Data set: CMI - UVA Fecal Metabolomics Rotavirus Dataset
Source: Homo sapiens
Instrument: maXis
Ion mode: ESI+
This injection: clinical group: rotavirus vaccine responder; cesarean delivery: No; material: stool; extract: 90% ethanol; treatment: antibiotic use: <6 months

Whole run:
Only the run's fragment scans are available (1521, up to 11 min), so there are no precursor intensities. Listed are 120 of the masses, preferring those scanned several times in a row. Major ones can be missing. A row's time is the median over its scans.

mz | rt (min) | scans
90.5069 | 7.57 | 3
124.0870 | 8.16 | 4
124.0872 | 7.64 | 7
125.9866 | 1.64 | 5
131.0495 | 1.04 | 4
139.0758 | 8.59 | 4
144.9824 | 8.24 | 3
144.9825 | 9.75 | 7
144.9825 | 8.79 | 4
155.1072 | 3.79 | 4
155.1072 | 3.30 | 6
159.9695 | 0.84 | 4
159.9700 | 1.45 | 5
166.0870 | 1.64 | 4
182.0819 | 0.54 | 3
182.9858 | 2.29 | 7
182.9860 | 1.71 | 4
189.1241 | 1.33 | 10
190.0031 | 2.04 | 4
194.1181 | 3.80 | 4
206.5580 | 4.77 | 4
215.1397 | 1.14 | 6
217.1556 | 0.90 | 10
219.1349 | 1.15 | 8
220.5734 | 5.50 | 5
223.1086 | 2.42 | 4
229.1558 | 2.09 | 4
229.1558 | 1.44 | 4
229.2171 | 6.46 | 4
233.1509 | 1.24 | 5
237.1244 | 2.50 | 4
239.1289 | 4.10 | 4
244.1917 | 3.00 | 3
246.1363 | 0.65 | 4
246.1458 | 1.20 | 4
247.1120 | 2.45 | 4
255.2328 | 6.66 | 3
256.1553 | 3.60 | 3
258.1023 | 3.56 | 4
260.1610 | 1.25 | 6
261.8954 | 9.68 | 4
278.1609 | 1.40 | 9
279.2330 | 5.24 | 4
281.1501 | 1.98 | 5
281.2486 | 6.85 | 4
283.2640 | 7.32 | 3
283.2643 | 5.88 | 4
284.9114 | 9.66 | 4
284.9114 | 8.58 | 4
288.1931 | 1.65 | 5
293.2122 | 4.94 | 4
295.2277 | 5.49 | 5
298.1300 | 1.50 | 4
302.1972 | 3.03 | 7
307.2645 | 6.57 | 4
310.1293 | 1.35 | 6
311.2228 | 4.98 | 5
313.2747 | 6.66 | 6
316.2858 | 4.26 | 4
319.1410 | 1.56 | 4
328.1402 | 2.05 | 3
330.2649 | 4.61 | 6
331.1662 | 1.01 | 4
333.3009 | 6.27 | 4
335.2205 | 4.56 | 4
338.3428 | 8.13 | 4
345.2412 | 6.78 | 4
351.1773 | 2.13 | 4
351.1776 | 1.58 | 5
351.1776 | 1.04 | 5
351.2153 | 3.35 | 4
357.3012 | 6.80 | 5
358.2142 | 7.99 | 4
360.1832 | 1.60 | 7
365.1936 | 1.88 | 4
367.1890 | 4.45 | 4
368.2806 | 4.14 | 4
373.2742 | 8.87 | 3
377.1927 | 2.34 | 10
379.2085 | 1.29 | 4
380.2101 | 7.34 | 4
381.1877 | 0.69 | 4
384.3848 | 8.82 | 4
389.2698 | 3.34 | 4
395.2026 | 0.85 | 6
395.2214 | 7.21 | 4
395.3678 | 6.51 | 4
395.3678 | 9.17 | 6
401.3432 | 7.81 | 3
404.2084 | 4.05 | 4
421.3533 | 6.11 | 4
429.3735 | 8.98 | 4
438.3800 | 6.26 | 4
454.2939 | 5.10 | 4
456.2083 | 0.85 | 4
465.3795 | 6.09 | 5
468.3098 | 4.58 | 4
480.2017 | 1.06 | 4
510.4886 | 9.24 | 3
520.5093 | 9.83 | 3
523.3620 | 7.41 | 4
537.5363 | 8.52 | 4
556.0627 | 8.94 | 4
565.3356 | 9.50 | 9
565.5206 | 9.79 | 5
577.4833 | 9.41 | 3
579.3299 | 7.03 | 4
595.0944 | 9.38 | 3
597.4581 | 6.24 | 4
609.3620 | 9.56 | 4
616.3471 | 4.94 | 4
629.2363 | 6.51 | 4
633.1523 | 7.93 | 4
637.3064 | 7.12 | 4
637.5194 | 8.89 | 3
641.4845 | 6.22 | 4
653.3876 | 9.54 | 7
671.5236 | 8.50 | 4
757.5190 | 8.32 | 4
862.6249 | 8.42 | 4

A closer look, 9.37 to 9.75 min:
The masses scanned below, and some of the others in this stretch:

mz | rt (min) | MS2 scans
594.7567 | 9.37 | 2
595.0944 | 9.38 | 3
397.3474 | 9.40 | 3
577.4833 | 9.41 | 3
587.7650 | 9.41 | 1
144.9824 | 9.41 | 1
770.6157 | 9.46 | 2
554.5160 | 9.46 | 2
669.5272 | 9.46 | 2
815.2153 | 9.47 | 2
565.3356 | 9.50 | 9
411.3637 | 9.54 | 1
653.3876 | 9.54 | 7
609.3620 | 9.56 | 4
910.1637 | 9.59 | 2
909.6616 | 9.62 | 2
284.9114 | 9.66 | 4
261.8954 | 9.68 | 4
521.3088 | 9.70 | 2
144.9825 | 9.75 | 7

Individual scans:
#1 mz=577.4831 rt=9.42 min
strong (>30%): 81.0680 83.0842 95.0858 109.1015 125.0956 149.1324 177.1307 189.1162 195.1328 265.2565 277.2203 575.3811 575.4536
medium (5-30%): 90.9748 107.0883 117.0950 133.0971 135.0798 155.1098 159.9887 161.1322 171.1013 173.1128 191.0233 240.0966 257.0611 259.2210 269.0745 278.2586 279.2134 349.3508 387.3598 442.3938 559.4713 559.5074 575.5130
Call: Ion formula probably C36H65O5+. Much of the strong signal is not assigned to this ion.

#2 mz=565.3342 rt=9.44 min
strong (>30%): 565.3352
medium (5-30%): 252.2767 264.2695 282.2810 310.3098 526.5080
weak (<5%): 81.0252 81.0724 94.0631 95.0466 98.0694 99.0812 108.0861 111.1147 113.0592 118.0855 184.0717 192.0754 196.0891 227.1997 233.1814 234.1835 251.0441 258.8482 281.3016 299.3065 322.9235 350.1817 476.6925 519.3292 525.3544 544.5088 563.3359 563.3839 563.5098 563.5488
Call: Precursor loses CH2O2 to 519.3292. Low-mass fragments fit 99.0812 C6H11O+.

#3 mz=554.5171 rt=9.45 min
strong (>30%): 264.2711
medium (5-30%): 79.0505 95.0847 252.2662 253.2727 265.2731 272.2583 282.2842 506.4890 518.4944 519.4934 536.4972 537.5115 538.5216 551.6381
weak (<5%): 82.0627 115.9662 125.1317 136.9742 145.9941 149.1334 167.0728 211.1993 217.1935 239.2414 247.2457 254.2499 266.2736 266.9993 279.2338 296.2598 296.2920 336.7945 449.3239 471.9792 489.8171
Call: Composition C34H68NO4+; not identified further. A better scan would help confirm this.

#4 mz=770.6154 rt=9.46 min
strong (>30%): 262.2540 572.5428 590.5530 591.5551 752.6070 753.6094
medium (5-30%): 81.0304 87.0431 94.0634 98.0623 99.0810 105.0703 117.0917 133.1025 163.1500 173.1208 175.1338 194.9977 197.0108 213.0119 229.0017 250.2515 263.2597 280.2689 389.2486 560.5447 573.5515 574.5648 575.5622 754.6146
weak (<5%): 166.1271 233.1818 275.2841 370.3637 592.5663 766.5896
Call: Ion C44H84NO9+, likely [M+H]+ of C44H83NO9; structure open. Estimated probability 0.96. Class: Sphingolipids.
Peaks: 752.6070 = C44H82NO8+ (H2O lost); 592.5663 = C38H74NO3+; 590.5530 = C38H72NO3+; 573.5515 = C38H71NO2+•; 572.5428 = C38H70NO2+; 389.2486 = C27H33O2+; 262.2540 = C18H32N+; 175.1338 = C9H19O3+; 117.0917 = C6H13O2+; 105.0703 = C8H9+; 99.0810 = C6H11O+

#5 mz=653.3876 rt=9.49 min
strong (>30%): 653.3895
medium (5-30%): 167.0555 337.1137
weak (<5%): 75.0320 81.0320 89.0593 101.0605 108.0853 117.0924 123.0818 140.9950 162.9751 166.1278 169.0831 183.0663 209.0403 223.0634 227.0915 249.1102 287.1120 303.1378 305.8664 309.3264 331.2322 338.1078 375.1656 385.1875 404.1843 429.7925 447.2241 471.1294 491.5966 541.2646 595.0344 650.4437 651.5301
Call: Ion formula probably C35H57O11+. A better scan would help confirm this.

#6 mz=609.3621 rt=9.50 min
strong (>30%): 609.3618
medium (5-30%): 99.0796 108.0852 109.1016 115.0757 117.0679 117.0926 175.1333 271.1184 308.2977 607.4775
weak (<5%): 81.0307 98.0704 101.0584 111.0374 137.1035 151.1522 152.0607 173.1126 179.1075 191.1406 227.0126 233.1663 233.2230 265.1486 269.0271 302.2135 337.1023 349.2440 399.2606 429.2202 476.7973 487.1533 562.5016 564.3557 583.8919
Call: Low-mass fragments fit 115.0757 C6H11O2+, 109.1016 C8H13+.

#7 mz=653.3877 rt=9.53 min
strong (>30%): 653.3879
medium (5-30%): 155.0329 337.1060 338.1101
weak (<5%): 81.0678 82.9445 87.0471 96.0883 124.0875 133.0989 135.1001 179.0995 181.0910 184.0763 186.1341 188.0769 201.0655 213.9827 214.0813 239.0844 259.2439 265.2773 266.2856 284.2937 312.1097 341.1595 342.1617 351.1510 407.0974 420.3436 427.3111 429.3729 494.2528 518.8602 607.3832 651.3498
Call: Ion formula probably C35H57O11+. A better scan would help confirm this.

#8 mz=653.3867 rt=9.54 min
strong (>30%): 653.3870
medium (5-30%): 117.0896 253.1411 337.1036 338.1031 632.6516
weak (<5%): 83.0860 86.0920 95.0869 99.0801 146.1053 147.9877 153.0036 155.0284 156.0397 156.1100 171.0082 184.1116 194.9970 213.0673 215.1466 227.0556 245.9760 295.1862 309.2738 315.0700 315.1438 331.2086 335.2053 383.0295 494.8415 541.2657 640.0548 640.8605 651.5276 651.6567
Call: Low-mass fragments fit 83.0860 C6H11+.

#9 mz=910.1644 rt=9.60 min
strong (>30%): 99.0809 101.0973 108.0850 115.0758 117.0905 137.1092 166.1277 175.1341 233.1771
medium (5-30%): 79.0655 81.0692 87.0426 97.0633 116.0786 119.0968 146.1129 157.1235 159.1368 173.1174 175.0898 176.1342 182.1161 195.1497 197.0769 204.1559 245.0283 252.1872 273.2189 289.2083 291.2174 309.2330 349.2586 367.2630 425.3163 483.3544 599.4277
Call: Low-mass fragments fit 115.0758 C6H11O2+, 99.0809 C6H11O+, 81.0692 C6H9+.

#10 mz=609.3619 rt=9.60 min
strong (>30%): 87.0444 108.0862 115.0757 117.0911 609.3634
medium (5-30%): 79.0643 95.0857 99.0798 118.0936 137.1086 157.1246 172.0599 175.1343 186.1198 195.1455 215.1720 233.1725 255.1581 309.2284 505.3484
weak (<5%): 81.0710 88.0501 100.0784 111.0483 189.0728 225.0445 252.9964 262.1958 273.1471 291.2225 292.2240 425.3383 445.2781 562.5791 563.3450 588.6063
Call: Low-mass fragments fit 117.0911 C6H13O2+, 115.0757 C6H11O2+, 95.0857 C7H11+, 87.0444 C4H7O2+.

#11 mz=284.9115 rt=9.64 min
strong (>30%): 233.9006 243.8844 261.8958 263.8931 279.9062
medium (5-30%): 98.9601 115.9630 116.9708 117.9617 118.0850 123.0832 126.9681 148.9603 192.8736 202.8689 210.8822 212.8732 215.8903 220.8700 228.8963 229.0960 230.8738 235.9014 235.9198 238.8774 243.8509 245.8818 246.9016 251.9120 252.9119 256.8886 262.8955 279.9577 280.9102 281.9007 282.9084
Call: Reads as inorganic or metal-containing ion. Estimated probability 0.80.

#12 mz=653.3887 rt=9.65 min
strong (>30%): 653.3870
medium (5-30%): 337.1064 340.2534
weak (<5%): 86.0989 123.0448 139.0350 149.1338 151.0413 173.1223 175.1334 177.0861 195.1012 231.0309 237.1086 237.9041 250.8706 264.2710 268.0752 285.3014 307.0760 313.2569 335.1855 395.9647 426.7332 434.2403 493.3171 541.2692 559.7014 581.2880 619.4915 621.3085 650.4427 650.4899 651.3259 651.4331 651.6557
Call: Ion formula probably C35H57O11+. A better scan would help confirm this.

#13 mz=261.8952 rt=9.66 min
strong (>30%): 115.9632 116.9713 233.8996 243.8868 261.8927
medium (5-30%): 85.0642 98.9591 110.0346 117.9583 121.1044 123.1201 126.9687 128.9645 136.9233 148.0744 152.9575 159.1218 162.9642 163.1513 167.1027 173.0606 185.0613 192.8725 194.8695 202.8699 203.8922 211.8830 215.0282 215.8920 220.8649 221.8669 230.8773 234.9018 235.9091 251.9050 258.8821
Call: Reads as inorganic or metal-containing ion. Estimated probability 0.65.

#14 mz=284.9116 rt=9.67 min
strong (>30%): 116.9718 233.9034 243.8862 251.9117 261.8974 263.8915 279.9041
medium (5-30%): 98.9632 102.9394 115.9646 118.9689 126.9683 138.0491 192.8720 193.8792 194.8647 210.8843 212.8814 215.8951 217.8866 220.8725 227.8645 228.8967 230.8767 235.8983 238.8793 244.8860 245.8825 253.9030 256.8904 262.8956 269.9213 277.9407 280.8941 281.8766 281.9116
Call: Reads as inorganic or metal-containing ion. Estimated probability 0.80.

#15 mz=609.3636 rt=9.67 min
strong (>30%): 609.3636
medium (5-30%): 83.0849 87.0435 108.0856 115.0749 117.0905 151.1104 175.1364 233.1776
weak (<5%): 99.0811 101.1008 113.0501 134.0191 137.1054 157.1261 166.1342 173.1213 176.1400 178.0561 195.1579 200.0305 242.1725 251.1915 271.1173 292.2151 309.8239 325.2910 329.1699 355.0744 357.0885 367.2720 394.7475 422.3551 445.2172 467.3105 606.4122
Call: Low-mass fragments fit 99.0811 C6H11O+, 87.0435 C4H7O2+, 83.0849 C6H11+.

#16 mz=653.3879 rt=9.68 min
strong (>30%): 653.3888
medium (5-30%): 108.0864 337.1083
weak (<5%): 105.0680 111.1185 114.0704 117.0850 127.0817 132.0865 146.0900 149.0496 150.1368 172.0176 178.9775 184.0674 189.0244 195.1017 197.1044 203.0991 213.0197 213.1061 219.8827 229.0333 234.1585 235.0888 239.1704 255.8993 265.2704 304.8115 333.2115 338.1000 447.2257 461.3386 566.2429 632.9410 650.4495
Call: Ion formula probably C35H57O11+. A better scan would help confirm this.

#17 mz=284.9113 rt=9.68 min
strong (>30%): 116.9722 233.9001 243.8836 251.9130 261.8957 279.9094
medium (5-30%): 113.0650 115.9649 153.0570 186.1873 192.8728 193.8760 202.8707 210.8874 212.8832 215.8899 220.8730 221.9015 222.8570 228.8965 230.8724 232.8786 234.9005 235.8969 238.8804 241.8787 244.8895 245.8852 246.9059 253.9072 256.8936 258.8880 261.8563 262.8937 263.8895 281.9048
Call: Reads as inorganic or metal-containing ion. Estimated probability 0.80.

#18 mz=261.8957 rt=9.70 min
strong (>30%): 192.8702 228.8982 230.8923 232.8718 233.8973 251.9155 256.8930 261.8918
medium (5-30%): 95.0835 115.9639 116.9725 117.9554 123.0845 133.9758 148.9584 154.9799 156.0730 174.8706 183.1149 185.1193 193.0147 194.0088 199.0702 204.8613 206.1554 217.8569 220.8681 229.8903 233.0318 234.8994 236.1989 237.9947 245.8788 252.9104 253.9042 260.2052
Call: Reads as inorganic or metal-containing ion. Estimated probability 0.65.

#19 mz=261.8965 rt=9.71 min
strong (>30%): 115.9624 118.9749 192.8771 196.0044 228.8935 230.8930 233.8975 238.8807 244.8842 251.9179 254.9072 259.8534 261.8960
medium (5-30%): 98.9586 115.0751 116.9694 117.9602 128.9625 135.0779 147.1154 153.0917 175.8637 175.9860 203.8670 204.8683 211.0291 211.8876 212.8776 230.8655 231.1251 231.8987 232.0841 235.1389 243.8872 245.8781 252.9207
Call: Reads as inorganic or metal-containing ion. Estimated probability 0.65.

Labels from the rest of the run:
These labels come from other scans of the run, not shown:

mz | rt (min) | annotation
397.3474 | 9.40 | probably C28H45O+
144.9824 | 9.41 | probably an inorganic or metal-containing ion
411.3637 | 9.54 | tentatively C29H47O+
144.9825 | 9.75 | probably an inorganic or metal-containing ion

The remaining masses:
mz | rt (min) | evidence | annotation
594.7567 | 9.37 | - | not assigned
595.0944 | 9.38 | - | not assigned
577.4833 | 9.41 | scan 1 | tentatively C36H65O5+ (the spectrum may be mixed)
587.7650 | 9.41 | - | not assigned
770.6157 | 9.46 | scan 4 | probably C44H83NO9 [M+H]+
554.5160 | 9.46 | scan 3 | probably C34H68NO4+
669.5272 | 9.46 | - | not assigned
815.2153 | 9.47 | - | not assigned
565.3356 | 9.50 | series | likely a PEG-type polymer or detergent, one of a series 44.026 Da apart in neutral mass
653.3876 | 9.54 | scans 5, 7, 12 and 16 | tentatively C35H57O11+, in a PEG-type series, so probably a contaminant
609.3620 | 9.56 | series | likely a PEG-type polymer or detergent, one of a series 44.026 Da apart in neutral mass
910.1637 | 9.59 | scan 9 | not assigned
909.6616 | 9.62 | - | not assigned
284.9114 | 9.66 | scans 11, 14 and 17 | probably an inorganic or metal-containing ion
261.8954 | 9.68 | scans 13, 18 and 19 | probably an inorganic or metal-containing ion
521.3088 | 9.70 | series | likely a PEG-type polymer or detergent, one of a series 44.026 Da apart in neutral mass